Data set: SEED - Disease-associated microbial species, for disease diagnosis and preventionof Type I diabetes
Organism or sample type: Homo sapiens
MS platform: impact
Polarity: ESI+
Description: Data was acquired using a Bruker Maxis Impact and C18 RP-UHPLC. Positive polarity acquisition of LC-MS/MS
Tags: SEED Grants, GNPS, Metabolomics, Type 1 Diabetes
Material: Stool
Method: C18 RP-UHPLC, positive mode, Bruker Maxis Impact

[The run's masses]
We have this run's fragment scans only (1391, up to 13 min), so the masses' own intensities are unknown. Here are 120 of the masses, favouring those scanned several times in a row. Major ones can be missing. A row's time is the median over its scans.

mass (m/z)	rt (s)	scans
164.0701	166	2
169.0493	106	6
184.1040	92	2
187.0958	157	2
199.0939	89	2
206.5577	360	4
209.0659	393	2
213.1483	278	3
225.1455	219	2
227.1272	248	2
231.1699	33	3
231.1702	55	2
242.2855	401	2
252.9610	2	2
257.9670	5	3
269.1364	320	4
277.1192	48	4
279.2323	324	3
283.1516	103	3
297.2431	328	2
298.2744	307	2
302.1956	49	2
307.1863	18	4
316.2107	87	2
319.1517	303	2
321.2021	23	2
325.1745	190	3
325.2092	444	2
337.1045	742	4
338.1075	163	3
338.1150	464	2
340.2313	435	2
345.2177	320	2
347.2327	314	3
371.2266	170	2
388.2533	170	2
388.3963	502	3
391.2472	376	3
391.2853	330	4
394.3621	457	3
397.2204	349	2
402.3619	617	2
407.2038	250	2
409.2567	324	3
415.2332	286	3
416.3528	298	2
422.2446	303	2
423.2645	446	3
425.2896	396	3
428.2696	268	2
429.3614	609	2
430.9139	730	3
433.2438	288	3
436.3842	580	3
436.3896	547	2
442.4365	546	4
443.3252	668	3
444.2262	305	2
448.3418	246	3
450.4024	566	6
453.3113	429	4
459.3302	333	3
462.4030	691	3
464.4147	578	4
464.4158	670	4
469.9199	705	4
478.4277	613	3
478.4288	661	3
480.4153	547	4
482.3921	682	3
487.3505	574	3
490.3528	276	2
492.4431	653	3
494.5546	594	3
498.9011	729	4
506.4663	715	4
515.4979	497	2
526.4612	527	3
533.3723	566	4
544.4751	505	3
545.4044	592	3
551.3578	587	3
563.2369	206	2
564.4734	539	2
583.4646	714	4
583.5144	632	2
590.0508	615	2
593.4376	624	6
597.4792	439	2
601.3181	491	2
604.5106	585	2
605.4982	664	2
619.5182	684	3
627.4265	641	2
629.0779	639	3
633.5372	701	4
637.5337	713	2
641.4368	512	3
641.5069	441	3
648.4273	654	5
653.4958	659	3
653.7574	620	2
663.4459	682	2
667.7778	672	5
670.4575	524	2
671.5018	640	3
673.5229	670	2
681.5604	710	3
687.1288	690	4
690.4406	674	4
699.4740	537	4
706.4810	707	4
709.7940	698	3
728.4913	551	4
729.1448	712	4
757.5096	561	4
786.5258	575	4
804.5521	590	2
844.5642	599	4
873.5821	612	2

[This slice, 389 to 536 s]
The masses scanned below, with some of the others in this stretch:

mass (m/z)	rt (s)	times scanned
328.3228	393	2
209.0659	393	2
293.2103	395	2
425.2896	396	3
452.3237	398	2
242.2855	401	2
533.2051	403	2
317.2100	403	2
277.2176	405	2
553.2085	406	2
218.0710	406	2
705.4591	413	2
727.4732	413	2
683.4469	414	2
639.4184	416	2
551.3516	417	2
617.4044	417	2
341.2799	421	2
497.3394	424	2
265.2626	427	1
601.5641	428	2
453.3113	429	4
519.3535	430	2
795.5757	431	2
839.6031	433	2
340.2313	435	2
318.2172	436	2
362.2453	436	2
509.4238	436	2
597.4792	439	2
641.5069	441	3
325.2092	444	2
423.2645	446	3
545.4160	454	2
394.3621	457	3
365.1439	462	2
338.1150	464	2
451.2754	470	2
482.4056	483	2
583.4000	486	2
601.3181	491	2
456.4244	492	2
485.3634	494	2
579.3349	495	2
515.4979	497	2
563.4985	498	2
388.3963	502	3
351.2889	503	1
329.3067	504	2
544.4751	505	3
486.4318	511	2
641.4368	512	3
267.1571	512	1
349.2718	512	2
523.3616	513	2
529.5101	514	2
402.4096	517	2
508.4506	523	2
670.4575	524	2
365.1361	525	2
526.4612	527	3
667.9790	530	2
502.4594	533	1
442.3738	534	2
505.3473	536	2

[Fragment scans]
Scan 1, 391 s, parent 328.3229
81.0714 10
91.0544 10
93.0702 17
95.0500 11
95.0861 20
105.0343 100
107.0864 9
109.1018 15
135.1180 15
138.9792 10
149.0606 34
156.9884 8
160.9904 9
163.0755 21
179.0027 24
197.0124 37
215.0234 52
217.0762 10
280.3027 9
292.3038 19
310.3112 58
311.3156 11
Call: Tentative composition C20H42NO2+. A better scan would help confirm this.

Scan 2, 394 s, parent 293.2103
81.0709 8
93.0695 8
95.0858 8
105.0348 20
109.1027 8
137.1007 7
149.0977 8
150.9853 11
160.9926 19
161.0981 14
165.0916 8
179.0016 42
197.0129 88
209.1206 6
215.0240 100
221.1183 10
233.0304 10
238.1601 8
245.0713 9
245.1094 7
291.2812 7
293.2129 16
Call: Tentative composition C18H29O3+. A better scan would help confirm this. Much of the strong signal is not assigned to this ion.

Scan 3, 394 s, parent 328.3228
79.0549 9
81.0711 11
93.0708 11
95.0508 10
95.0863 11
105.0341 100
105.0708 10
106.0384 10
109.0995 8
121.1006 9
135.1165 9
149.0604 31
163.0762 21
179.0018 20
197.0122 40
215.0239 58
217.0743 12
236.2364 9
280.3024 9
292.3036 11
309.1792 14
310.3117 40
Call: Tentative composition C20H42NO2+. A better scan would help confirm this.

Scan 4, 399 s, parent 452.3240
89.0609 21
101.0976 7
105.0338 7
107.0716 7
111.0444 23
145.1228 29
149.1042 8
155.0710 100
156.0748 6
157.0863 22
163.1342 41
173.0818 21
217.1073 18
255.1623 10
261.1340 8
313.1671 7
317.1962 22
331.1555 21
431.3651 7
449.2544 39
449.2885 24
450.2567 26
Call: Tentatively Bis[2-(2-butoxyethoxy)ethyl] hexandioate, CCCCOCCOCCOC(=O)CCCCC(=O)OCCOCCOCCCC (C22H42O8, [M+NH4]+). Estimated probability 0.65.
Peak assignments:
- 89.0609 = C4H9O2+
- 101.0976 = C6H13O+
- 105.0338 = C7H5O+
- 107.0716 = C4H11O3+
- 111.0444 = C6H7O2+
- 145.1228 = C8H17O2+
- 155.0710 = C8H11O3+
- 157.0863 = C8H13O3+
- 163.1342 = C8H19O3+
- 173.0818 = C8H13O4+
- 217.1073 = C10H17O5+
Structure candidates for C22H42O8 [M+NH4]+, most likely first:
- 0.65 Bis[2-(2-butoxyethoxy)ethyl] hexandioate, CCCCOCCOCCOC(=O)CCCCC(=O)OCCOCCOCCCC
- 0.05 bis[2-[2-(2-methylpropoxy)ethoxy]ethyl] hexanedioate, CC(C)COCCOCCOC(=O)CCCCC(=O)OCCOCCOCC(C)C
- 0.30 not listed

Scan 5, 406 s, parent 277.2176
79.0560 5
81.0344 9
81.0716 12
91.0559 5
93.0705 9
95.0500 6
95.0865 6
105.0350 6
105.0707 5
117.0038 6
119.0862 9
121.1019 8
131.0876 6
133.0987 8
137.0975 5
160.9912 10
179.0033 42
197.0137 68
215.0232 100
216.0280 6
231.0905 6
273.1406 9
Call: Tentative composition C18H29O2+. Much of the strong signal is not assigned to this ion.

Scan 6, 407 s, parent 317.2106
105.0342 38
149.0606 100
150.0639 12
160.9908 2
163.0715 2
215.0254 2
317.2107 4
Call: Tentative composition C18H30NaO3+. Another ion of the same compound would help confirm this. Estimated probability 0.65.
Peak assignments:
- 105.0342 = C7H5O+
- 149.0606 = C9H9O2+
- 317.2107 = C18H30NaO3+ precursor

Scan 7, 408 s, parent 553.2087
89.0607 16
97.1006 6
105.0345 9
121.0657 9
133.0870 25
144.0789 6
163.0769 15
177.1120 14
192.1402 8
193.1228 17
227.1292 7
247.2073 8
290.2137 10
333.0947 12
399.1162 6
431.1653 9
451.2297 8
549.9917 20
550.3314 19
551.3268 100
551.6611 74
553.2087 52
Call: Tentative composition C28H34NaO10+. A better scan would help confirm this. Much of the strong signal is not assigned to this ion.

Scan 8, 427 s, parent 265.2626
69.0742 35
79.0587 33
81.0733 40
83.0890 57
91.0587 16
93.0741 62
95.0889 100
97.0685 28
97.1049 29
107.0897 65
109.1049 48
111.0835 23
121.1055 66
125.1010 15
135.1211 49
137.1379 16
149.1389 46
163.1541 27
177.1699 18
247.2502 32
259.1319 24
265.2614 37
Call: Tentative composition C17H33N2+. Much of the strong signal is not assigned to this ion.

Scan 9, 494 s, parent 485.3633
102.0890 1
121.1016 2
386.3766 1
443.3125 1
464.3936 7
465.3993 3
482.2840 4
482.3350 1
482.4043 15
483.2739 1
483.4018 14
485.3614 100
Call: Tentative composition C29H50NaO4+. Another ion of the same compound would help confirm this.

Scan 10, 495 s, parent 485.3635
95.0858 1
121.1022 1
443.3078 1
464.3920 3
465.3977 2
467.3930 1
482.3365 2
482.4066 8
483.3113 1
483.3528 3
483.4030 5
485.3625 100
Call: Ion formula C29H50NaO4+; adduct and structure open. Another ion of the same compound would help confirm this.

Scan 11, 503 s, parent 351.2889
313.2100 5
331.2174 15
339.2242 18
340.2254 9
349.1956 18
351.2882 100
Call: Tentative composition C20H40NaO3+. Another ion of the same compound would help confirm this.

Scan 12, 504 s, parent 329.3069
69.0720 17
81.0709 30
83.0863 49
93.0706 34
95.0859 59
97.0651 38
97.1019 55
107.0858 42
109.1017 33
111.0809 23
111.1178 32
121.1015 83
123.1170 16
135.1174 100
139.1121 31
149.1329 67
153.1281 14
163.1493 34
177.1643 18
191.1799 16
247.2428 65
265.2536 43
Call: C20H41O3+; most likely C20H40O3 as [M+H]+. No structure assigned. Estimated probability 0.80.
Peak assignments:
- 81.0709 = C6H9+
- 83.0863 = C6H11+
- 93.0706 = C7H9+
- 95.0859 = C7H11+
- 97.0651 = C6H9O+
- 97.1019 = C7H13+
- 107.0858 = C8H11+
- 109.1017 = C8H13+
- 111.0809 = C7H11O+
- 111.1178 = C8H15+
- 121.1015 = C9H13+
- 123.1170 = C9H15+
- 135.1174 = C10H15+
- 139.1121 = C9H15O+
- 149.1329 = C11H17+
- 153.1281 = C10H17O+
- 163.1493 = C12H19+
- 177.1643 = C13H21+
- 247.2428 = C18H31+
- 265.2536 = C18H33O+
Structure candidates for C20H40O3 [M+H]+, most likely first:
- 0.07 ethyl 18-hydroxyoctadecanoate, CCOC(=O)CCCCCCCCCCCCCCCCCO
- 0.05 ethyl 12-hydroxyoctadecanoate, CCCCCCC(O)CCCCCCCCCCC(=O)OCC
- 0.03 ethyl 10-hydroxyoctadecanoate, CCCCCCCCC(O)CCCCCCCCC(=O)OCC
- 0.03 ethyl 9-hydroxyoctadecanoate, CCCCCCCCCC(O)CCCCCCCC(=O)OCC
- 0.82 not listed

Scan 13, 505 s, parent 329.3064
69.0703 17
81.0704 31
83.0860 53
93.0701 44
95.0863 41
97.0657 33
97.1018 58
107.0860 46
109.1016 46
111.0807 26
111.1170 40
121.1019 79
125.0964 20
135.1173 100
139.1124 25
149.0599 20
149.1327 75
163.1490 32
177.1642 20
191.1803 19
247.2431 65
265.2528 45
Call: C20H41O3+; most likely C20H40O3 as [M+H]+. No structure assigned. Estimated probability 0.80.
Peak assignments:
- 69.0703 = C5H9+
- 81.0704 = C6H9+
- 83.0860 = C6H11+
- 93.0701 = C7H9+
- 95.0863 = C7H11+
- 97.0657 = C6H9O+
- 97.1018 = C7H13+
- 107.0860 = C8H11+
- 109.1016 = C8H13+
- 111.0807 = C7H11O+
- 111.1170 = C8H15+
- 121.1019 = C9H13+
- 125.0964 = C8H13O+
- 135.1173 = C10H15+
- 139.1124 = C9H15O+
- 149.1327 = C11H17+
- 163.1490 = C12H19+
- 177.1642 = C13H21+
- 247.2431 = C18H31+
- 265.2528 = C18H33O+
Structure candidates for C20H40O3 [M+H]+, most likely first:
- 0.07 ethyl 18-hydroxyoctadecanoate, CCOC(=O)CCCCCCCCCCCCCCCCCO
- 0.05 ethyl 12-hydroxyoctadecanoate, CCCCCCC(O)CCCCCCCCCCC(=O)OCC
- 0.03 ethyl 10-hydroxyoctadecanoate, CCCCCCCCC(O)CCCCCCCCC(=O)OCC
- 0.03 ethyl 9-hydroxyoctadecanoate, CCCCCCCCCC(O)CCCCCCCC(=O)OCC
- 0.82 not listed

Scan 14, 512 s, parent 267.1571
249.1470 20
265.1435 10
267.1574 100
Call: Tentatively Brassylic acid, O=C(O)CCCCCCCCCCCC(=O)O or a related isomer (C13H24O4, [M+Na]+). Estimated probability 0.54.
Peak assignments:
- 249.1470 = C13H22NaO3+
- 267.1574 = C13H24NaO4+ precursor
Structure candidates for C13H24O4 [M+Na]+, most likely first:
- 0.20 Brassylic acid, O=C(O)CCCCCCCCCCCC(=O)O
- 0.03 7-Megastigmene-3,5,6,9-tetraol, CC(O)C=CC1(O)C(C)(C)CC(O)CC1(C)O
- 0.77 not listed

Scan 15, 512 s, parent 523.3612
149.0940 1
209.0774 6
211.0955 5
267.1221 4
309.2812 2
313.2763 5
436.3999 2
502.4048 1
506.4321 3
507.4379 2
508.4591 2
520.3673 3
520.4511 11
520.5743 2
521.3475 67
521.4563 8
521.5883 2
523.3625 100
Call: Ion formula C28H52NaO7+; adduct and structure open. A better scan would help confirm this.

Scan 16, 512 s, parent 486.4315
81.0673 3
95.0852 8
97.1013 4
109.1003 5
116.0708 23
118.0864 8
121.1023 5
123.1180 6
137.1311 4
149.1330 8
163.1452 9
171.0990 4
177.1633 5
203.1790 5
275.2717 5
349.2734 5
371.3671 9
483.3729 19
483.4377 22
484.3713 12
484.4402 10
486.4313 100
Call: Tentative composition C32H56NO2+. Estimated probability 0.66.
Peak assignments:
- 95.0852 = C7H11+
- 97.1013 = C7H13+
- 109.1003 = C8H13+
- 116.0708 = C5H10NO2+
- 118.0864 = C5H12NO2+
- 121.1023 = C9H13+
- 123.1180 = C9H15+
- 137.1311 = C10H17+
- 149.1330 = C11H17+
- 177.1633 = C13H21+
- 203.1790 = C15H23+
- 275.2717 = C20H35+
- 371.3671 = C27H47+
- 486.4313 = C32H56NO2+ precursor
Structure candidates for C32H52O2 [M+NH4]+, most likely first:
- 0.10 lupeol acetate, C=C(C)C1CCC2(C)CCC3(C)C(CCC4C5(C)CCC(OC(C)=O)C(C)(C)C5CCC43C)C12
- 0.90 not listed

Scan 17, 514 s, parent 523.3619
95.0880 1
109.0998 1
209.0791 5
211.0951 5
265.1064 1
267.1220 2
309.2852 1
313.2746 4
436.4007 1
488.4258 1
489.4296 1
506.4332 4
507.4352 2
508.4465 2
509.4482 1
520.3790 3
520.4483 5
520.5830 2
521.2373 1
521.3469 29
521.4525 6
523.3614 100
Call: Tentative composition C28H52NaO7+. A better scan would help confirm this.

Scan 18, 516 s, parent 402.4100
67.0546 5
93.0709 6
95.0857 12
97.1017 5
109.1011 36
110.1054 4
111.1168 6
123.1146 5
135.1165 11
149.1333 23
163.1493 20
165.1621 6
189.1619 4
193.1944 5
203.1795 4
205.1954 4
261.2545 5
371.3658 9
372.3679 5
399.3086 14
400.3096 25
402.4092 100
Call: Tentative composition C28H52N+. Estimated probability 0.87. Class: Steroids and steroid derivatives. A better scan would help confirm this.
Peak assignments:
- 67.0546 = C5H7+
- 93.0709 = C7H9+
- 95.0857 = C7H11+
- 97.1017 = C7H13+
- 109.1011 = C8H13+
- 111.1168 = C8H15+
- 135.1165 = C10H15+
- 149.1333 = C11H17+
- 163.1493 = C12H19+
- 165.1621 = C12H21+
- 189.1619 = C14H21+
- 193.1944 = C14H25+
- 203.1795 = C15H23+
- 205.1954 = C15H25+
- 371.3658 = C27H47+
- 402.4092 = C28H52N+ precursor

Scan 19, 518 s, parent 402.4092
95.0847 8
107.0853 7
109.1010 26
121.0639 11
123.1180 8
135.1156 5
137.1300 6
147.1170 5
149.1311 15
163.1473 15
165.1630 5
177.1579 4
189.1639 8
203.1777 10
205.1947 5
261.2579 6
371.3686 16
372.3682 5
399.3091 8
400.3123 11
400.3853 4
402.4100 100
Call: Ion formula C28H52N+; adduct and structure open. Estimated probability 0.98. Class: Steroids and steroid derivatives. A better scan would help confirm this.
Peak assignments:
- 95.0847 = C7H11+
- 107.0853 = C8H11+
- 109.1010 = C8H13+
- 123.1180 = C9H15+
- 135.1156 = C10H15+
- 147.1170 = C11H15+
- 149.1311 = C11H17+
- 163.1473 = C12H19+
- 165.1630 = C12H21+
- 189.1639 = C14H21+
- 203.1777 = C15H23+
- 205.1947 = C15H25+
- 261.2579 = C19H33+
- 371.3686 = C27H47+
- 402.4100 = C28H52N+ precursor

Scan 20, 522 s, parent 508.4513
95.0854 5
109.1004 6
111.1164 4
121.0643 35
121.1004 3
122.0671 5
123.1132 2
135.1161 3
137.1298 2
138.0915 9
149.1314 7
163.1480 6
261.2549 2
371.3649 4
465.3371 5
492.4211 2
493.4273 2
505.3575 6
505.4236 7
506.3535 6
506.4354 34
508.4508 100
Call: Tentatively CC(C)CCCC(C)C1CCC2C3CCC4CC(NCCc5ccc(O)cc5)CCC4(C)C3CCC12C (C35H57NO, [M+H]+). Estimated probability 0.51. Class: Steroids and steroid derivatives.
Peak assignments:
- 95.0854 = C7H11+
- 109.1004 = C8H13+
- 111.1164 = C8H15+
- 121.0643 = C8H9O+
- 121.1004 = C9H13+
- 135.1161 = C10H15+
- 138.0915 = C8H12NO+
- 149.1314 = C11H17+
- 163.1480 = C12H19+
- 261.2549 = C19H33+
- 371.3649 = C27H47+
- 492.4211 = C34H54NO+
- 508.4508 = C35H58NO+ precursor
Structure candidates for C35H57NO [M+H]+, most likely first:
- 0.51 CC(C)CCCC(C)C1CCC2C3CCC4CC(NCCc5ccc(O)cc5)CCC4(C)C3CCC12C
- 0.03 CC(C)CCCC(C)C1CCC2C3CCC4CC(NCC(O)c5ccccc5)CCC4(C)C3CCC12C
- 0.46 not listed

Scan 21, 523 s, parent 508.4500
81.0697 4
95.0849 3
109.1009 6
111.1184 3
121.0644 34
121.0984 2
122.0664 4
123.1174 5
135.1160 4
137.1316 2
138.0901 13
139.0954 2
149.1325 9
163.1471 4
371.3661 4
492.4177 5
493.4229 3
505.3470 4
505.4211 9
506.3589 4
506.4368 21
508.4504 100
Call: Tentatively CC(C)CCCC(C)C1CCC2C3CCC4CC(NCCc5ccc(O)cc5)CCC4(C)C3CCC12C (C35H57NO, [M+H]+). Estimated probability 0.51. Class: Steroids and steroid derivatives.
Peak assignments:
- 81.0697 = C6H9+
- 95.0849 = C7H11+
- 109.1009 = C8H13+
- 111.1184 = C8H15+
- 121.0644 = C8H9O+
- 123.1174 = C9H15+
- 135.1160 = C10H15+
- 137.1316 = C10H17+
- 138.0901 = C8H12NO+
- 149.1325 = C11H17+
- 163.1471 = C12H19+
- 371.3661 = C27H47+
- 492.4177 = C34H54NO+
- 508.4504 = C35H58NO+ precursor
Structure candidates for C35H57NO [M+H]+, most likely first:
- 0.51 CC(C)CCCC(C)C1CCC2C3CCC4CC(NCCc5ccc(O)cc5)CCC4(C)C3CCC12C
- 0.03 CC(C)CCCC(C)C1CCC2C3CCC4CC(NCC(O)c5ccccc5)CCC4(C)C3CCC12C
- 0.46 not listed

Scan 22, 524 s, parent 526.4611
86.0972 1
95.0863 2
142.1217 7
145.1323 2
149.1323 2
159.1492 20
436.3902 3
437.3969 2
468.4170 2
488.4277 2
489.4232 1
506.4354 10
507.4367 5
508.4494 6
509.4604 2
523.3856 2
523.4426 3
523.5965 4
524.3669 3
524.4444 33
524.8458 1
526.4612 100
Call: Tentative composition C35H60NO2+. Another ion of the same compound would help confirm this.

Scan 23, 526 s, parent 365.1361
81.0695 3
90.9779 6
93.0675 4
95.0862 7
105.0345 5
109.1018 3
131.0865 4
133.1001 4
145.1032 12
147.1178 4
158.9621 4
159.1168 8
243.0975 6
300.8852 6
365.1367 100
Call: Tentative composition C22H21O5+. Estimated probability 0.68.
Peak assignments:
- 81.0695 = C6H9+
- 95.0862 = C7H11+
- 105.0345 = C7H5O+
- 109.1018 = C8H13+
- 131.0865 = C10H11+
- 133.1001 = C10H13+
- 147.1178 = C11H15+
- 159.1168 = C12H15+
- 365.1367 = C22H21O5+ precursor

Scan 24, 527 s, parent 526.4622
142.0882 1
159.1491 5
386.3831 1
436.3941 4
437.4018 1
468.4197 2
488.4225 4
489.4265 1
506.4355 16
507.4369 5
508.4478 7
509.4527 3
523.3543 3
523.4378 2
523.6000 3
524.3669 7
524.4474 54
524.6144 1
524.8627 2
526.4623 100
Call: Tentative composition C35H60NO2+. Another ion of the same compound would help confirm this.

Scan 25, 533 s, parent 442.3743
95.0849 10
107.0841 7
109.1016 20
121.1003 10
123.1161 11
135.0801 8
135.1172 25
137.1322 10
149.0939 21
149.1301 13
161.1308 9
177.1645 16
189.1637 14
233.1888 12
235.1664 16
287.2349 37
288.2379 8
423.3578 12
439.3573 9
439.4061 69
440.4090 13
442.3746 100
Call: Tentative composition C30H49O2+. The selected precursor is its M+1 isotope peak. Estimated probability 0.53.

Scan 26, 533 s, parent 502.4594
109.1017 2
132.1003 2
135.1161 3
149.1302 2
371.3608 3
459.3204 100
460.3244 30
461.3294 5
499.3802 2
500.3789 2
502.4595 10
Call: Tentative composition C33H60NO2+. A better scan would help confirm this. Much of the strong signal is not assigned to this ion.

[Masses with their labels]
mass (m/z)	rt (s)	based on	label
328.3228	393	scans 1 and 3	tentatively C20H42NO2+
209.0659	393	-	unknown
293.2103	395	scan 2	tentatively C18H29O3+ (the spectrum may be mixed)
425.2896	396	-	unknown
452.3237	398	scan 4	tentatively Bis[2-(2-butoxyethoxy)ethyl] hexandioate, C22H42O8 [M+NH4]+, usually a lab contaminant
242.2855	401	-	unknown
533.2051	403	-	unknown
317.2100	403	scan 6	tentatively C18H30NaO3+
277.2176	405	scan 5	tentatively C18H29O2+ (the spectrum may be mixed)
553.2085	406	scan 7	tentatively C28H34NaO10+ (the spectrum may be mixed)
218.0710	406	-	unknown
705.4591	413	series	likely a PEG-type polymer or detergent, one of a series 44.026 Da apart in neutral mass
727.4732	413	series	likely a PEG-type polymer or detergent, one of a series 44.026 Da apart in neutral mass
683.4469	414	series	likely a PEG-type polymer or detergent, one of a series 44.026 Da apart in neutral mass
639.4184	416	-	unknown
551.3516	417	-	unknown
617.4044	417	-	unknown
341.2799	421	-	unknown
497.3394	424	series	likely a PEG-type polymer or detergent, one of a series 44.026 Da apart in neutral mass
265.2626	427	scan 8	tentatively C17H33N2+ (the spectrum may be mixed)
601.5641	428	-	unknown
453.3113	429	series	likely a PEG-type polymer or detergent, one of a series 44.026 Da apart in neutral mass
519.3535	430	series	likely a PEG-type polymer or detergent, one of a series 44.026 Da apart in neutral mass
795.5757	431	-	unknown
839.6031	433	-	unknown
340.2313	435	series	likely a PEG-type polymer or detergent, one of a series 44.026 Da apart in neutral mass
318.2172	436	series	likely a PEG-type polymer or detergent, one of a series 44.026 Da apart in neutral mass
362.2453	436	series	likely a PEG-type polymer or detergent, one of a series 44.026 Da apart in neutral mass
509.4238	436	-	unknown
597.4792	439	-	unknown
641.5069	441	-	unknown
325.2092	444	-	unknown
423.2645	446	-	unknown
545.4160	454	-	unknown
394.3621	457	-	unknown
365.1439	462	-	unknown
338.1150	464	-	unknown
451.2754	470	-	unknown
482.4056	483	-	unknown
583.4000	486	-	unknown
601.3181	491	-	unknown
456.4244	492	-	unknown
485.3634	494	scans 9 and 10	tentatively C29H50NaO4+
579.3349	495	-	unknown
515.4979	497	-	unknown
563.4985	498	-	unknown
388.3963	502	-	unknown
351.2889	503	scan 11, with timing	probably [M+Na]+ of the molecule that gives 329.3067 (C20H40O3)
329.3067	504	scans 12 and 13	probably C20H40O3 [M+H]+
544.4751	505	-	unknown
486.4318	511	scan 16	tentatively C32H56NO2+
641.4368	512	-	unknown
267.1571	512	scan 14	tentatively Brassylic acid or an isomer, C13H24O4 [M+Na]+, usually a lab contaminant
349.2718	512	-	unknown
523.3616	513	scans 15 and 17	probably C28H52NaO7+
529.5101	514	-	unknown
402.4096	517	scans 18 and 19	tentatively C28H52N+
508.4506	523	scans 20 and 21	tentatively CC(C)CCCC(C)C1CCC2C3CCC4CC(NCCc5ccc(O)cc5)CCC4(C)C3CCC12C, C35H57NO [M+H]+
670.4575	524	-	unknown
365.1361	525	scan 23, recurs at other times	tentatively C22H21O5+ (perhaps background, or a peak's tail)
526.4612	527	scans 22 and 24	tentatively C35H60NO2+
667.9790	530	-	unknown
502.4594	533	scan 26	tentatively C33H60NO2+ (the spectrum may be mixed)
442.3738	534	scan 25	perhaps an isotope peak of C30H49O2+
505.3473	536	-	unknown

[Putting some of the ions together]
- At 504 s, 2 masses probably come from one molecule, C20H40O3: 329.3067 [M+H]+ and 351.2889 [M+Na]+.